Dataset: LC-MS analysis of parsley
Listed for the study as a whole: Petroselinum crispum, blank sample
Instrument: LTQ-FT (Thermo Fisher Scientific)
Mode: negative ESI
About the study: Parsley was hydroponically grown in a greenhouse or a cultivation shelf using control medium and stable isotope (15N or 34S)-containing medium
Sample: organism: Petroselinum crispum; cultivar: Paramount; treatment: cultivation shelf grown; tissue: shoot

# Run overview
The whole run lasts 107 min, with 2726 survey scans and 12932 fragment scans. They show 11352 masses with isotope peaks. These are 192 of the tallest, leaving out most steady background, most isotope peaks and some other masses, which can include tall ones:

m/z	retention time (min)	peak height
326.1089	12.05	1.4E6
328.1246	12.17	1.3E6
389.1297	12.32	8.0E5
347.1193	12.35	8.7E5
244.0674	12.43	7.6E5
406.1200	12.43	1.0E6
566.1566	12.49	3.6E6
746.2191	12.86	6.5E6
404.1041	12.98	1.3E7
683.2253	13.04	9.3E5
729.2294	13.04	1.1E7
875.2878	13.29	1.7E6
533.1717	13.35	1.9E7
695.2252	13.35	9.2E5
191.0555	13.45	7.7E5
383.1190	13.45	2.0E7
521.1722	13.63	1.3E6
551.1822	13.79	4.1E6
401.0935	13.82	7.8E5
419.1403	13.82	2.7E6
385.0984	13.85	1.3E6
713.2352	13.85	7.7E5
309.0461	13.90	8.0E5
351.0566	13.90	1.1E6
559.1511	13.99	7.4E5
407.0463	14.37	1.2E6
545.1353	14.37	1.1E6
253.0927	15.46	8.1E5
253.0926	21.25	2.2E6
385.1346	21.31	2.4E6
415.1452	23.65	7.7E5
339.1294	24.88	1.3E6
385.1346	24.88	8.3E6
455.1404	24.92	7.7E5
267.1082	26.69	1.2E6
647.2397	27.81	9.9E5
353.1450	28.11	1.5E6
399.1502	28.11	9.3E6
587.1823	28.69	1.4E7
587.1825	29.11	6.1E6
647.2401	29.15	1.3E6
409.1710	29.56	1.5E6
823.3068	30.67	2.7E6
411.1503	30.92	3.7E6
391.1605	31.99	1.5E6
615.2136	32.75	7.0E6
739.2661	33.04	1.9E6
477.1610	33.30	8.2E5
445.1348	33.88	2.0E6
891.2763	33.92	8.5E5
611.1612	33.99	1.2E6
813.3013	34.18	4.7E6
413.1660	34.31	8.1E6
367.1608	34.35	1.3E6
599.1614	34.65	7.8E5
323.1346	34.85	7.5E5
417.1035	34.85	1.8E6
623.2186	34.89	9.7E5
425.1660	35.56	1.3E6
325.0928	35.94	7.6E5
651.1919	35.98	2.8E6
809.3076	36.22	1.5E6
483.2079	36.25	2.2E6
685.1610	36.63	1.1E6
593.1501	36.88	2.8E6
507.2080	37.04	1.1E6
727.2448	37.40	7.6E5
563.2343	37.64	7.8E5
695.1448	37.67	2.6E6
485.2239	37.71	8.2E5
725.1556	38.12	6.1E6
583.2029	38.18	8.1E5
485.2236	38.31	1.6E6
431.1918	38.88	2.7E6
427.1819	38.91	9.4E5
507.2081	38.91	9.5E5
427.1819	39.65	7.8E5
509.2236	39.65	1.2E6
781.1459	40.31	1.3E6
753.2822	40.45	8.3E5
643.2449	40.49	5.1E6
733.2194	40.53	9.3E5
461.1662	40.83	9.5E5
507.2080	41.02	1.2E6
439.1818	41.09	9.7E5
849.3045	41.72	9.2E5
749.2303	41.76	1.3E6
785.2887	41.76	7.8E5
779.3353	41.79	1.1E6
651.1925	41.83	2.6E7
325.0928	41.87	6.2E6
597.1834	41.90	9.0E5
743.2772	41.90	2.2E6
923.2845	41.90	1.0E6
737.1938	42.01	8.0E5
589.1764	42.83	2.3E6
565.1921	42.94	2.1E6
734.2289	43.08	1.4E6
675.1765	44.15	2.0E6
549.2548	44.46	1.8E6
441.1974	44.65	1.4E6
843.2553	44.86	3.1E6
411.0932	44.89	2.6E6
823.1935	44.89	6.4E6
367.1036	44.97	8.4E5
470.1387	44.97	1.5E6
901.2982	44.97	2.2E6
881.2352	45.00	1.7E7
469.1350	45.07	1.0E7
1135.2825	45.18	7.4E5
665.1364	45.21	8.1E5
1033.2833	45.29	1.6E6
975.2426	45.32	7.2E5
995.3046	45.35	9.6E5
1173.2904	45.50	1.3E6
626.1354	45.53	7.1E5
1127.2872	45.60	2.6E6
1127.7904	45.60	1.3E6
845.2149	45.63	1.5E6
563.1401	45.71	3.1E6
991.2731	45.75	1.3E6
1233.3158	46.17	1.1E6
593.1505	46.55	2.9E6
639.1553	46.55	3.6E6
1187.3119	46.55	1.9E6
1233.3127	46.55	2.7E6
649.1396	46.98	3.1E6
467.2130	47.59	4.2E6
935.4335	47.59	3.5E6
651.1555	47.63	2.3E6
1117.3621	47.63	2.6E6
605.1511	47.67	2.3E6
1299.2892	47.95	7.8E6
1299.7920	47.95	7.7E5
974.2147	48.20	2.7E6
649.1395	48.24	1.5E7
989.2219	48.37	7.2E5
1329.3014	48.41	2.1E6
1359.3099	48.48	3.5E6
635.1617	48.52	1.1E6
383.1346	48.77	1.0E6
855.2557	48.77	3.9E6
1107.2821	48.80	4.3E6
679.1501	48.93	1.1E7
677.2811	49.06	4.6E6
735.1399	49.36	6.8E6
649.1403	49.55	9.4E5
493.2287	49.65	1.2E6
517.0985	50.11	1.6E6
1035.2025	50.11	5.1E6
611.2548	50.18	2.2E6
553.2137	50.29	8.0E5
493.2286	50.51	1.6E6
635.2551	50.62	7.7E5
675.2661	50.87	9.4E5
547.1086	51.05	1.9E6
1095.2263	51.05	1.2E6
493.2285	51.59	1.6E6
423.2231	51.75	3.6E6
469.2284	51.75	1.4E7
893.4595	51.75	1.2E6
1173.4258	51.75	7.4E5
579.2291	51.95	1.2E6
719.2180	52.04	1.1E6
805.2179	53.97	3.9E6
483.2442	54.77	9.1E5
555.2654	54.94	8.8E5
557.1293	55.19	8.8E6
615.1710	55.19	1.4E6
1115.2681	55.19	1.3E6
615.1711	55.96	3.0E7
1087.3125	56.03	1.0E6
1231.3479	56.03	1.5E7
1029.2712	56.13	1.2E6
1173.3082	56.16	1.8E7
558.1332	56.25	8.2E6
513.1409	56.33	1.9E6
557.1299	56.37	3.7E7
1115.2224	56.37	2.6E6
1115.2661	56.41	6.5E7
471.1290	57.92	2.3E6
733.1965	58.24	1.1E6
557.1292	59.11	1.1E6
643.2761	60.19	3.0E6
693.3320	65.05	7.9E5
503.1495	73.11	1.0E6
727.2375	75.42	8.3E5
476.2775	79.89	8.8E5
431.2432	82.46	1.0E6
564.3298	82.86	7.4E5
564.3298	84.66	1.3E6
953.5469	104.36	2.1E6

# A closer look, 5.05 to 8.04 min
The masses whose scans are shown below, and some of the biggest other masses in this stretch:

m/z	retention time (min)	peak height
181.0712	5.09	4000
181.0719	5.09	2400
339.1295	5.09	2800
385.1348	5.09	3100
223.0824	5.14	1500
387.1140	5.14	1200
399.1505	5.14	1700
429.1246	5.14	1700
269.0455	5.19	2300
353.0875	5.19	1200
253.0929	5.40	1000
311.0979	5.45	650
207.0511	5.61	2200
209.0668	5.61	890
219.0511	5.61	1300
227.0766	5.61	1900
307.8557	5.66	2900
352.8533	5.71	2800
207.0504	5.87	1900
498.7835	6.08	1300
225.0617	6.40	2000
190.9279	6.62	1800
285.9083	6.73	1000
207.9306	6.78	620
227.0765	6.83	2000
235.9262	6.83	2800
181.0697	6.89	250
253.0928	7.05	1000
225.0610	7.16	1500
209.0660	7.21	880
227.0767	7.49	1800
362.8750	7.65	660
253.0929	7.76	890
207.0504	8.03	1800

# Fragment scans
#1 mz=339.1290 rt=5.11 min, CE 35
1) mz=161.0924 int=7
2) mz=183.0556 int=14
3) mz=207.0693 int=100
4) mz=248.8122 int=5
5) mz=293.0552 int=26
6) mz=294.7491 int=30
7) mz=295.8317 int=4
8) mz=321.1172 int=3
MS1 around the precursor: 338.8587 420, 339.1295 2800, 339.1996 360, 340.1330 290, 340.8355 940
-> Ranked ion formulas (unconfirmed): C18H19N4OS- 0.23. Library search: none.

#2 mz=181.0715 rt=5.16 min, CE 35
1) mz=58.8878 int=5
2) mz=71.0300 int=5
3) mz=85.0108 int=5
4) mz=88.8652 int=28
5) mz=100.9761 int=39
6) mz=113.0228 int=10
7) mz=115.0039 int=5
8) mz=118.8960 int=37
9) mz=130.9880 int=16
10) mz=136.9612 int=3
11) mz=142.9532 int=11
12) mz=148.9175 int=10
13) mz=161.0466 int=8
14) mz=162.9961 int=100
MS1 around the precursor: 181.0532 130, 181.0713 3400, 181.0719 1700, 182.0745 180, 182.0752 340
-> Ion formula probably C6H13O6-. This scan alone may not settle the call. Much of the strong signal is not assigned to this ion.

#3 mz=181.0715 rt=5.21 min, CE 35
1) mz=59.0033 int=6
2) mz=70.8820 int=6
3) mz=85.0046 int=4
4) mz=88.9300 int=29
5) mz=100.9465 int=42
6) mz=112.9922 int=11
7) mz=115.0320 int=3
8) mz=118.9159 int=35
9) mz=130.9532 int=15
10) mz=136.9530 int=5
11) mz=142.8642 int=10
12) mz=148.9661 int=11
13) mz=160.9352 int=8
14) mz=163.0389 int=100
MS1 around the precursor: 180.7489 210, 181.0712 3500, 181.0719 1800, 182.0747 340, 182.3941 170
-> Ion formula probably C6H13O6-. This scan alone may not settle the call. Much of the strong signal is not assigned to this ion.

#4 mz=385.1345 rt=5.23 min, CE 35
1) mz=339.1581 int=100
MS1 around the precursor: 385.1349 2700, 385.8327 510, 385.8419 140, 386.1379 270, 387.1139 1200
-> Ranked ion formulas (unconfirmed): C19H21N4O3S- 0.08. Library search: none.

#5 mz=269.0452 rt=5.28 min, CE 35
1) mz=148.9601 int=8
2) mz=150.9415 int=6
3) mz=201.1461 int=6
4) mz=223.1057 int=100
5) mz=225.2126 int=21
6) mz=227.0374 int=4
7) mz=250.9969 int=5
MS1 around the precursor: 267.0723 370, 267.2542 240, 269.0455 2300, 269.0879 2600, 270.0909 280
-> Ion formula probably C15H9O5-. Much of the strong signal is not assigned to this ion. The spectrum may be mixed.

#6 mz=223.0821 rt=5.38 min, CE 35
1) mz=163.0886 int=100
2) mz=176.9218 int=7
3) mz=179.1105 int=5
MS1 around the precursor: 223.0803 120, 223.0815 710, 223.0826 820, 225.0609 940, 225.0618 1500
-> Ion formula probably C8H15O7-. This scan alone may not settle the call. Much of the strong signal is not assigned to this ion. The spectrum may be mixed.

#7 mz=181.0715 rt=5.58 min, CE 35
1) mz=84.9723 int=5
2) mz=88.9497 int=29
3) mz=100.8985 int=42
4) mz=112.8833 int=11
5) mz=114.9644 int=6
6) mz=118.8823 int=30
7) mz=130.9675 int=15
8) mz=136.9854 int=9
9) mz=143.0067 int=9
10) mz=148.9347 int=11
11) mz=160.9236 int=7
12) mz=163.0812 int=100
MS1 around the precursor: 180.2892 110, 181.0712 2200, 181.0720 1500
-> Ion formula probably C6H13O6-. This scan alone may not settle the call. Much of the strong signal is not assigned to this ion.

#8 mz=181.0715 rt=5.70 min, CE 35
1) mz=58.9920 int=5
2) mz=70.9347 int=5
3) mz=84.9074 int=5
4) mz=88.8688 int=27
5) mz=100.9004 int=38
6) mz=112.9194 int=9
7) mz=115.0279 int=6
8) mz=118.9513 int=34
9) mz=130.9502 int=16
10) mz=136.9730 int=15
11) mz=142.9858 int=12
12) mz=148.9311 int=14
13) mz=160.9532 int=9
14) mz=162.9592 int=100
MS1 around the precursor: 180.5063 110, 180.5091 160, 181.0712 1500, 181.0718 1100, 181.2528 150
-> Ion formula probably C6H13O6-. This scan alone may not settle the call. Much of the strong signal is not assigned to this ion. The spectrum may be mixed.

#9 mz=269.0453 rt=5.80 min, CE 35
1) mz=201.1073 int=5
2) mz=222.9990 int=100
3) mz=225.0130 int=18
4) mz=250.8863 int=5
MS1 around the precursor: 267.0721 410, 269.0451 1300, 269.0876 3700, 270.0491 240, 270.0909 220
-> Ion formula probably C15H9O5-. This scan alone may not settle the call. Much of the strong signal is not assigned to this ion. The spectrum may be mixed.

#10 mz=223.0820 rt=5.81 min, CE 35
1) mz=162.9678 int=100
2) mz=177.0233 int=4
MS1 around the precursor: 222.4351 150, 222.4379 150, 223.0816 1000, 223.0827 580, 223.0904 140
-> Ion formula C8H15O7-; adduct and structure open. This scan alone may not settle the call. Much of the strong signal is not assigned to this ion.

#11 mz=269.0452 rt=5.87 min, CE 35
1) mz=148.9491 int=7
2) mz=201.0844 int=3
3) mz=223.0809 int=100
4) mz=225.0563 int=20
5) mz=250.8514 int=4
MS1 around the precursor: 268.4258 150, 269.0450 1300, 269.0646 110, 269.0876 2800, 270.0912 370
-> Ion formula probably C15H9O5-. Much of the strong signal is not assigned to this ion. The spectrum may be mixed.

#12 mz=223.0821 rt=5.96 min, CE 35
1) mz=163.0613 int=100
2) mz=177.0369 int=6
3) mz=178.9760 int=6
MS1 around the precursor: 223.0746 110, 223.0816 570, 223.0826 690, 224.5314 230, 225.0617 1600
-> Ion formula C8H15O7-; adduct and structure open.
Fragment ions: 163.0613: C6H11O5- (C2H4O2 lost)

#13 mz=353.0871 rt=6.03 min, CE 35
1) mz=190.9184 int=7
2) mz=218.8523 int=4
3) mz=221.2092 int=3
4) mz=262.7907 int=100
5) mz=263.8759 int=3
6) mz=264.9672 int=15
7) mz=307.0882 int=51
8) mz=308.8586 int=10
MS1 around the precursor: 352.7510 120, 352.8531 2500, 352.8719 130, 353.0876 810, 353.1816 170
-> Ion formula probably C16H17O9-. This scan alone may not settle the call. Much of the strong signal is not assigned to this ion. The spectrum may be mixed.

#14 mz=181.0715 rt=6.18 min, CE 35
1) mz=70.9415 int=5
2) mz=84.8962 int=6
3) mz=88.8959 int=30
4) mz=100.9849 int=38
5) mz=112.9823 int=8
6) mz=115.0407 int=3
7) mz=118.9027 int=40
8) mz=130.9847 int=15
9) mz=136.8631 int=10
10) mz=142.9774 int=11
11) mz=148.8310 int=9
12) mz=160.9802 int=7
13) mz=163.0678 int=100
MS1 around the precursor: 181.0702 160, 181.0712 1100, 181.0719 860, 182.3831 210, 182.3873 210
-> Ion formula probably C6H13O6-. This scan alone may not settle the call. Much of the strong signal is not assigned to this ion.

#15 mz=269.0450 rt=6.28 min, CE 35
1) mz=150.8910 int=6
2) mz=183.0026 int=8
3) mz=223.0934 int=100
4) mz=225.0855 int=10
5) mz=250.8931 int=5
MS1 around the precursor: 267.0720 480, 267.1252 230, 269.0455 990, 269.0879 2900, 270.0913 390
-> Ion formula C15H9O5-; adduct and structure open. This scan alone may not settle the call. Much of the strong signal is not assigned to this ion. The spectrum may be mixed.

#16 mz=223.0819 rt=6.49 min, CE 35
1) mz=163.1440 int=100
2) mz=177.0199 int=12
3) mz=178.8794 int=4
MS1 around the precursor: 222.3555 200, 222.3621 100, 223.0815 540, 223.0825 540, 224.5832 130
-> Ion formula probably C8H15O7-. This scan alone may not settle the call. Much of the strong signal is not assigned to this ion. The spectrum may be mixed.

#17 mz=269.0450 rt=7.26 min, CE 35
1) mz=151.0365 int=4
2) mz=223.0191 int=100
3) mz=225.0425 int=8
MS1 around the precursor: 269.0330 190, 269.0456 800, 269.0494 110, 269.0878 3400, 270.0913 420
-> Ion formula C15H9O5-; adduct and structure open. This scan alone may not settle the call. Much of the strong signal is not assigned to this ion. The spectrum may be mixed.

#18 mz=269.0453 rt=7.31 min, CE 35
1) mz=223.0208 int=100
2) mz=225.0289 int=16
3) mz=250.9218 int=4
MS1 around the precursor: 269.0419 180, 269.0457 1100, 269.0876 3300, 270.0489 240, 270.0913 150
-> Ion formula probably C15H9O5-. Much of the strong signal is not assigned to this ion. The spectrum may be mixed.

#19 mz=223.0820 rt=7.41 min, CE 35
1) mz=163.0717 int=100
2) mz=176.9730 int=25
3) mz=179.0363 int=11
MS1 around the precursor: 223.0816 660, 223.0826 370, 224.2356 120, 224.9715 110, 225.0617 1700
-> Ion formula C8H15O7-; adduct and structure open. This scan alone may not settle the call. Much of the strong signal is not assigned to this ion.

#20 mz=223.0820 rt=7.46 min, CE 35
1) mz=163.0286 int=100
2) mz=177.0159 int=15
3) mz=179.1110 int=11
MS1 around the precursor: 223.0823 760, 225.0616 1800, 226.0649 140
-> Ion formula C8H15O7-; adduct and structure open. This scan alone may not settle the call. Much of the strong signal is not assigned to this ion.

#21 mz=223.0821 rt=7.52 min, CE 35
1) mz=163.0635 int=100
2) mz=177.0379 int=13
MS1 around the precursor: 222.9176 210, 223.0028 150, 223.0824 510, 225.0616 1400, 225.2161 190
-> Ion formula probably C8H15O7-. Much of the strong signal is not assigned to this ion.

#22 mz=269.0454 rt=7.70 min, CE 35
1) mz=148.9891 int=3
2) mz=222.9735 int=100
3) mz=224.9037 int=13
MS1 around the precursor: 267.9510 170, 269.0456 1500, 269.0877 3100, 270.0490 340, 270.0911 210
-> Ion formula probably C15H9O5-. This scan alone may not settle the call. Much of the strong signal is not assigned to this ion. The spectrum may be mixed.

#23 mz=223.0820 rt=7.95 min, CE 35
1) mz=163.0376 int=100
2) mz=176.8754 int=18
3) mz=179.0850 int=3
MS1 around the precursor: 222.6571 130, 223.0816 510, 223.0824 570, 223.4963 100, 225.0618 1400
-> Ion formula C8H15O7-; adduct and structure open. This scan alone may not settle the call. Much of the strong signal is not assigned to this ion. The spectrum may be mixed.

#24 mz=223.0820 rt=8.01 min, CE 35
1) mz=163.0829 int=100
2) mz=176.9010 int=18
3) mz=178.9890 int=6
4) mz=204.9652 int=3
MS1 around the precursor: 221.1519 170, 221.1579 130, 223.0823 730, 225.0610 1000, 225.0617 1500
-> Ion formula C8H15O7-; adduct and structure open. This scan alone may not settle the call.

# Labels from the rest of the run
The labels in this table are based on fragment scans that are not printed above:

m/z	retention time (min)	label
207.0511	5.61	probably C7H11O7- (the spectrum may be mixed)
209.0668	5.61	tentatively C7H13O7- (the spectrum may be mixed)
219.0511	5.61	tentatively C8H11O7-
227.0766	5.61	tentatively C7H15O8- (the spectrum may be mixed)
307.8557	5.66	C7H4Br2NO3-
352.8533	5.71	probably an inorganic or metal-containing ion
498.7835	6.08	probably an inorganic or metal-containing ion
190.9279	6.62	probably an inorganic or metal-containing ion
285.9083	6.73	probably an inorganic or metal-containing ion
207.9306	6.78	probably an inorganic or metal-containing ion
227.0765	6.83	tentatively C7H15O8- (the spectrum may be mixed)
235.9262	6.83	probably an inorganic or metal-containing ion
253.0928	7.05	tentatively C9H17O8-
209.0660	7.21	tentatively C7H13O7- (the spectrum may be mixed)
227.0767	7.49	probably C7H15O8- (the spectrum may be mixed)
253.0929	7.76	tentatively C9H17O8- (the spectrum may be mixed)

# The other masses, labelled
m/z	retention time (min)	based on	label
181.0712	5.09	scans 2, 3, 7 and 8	tentatively C6H13O6- (the spectrum may be mixed)
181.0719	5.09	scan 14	tentatively C6H13O6- (the spectrum may be mixed)
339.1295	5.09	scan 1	unlabelled
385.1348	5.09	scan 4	unlabelled
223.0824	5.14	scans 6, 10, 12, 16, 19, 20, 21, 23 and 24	tentatively C8H15O7- (the spectrum may be mixed)
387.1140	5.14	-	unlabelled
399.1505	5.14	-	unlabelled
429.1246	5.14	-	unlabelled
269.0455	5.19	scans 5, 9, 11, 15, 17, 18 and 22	tentatively C15H9O5- (the spectrum may be mixed)
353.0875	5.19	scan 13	tentatively C16H17O9- (the spectrum may be mixed)
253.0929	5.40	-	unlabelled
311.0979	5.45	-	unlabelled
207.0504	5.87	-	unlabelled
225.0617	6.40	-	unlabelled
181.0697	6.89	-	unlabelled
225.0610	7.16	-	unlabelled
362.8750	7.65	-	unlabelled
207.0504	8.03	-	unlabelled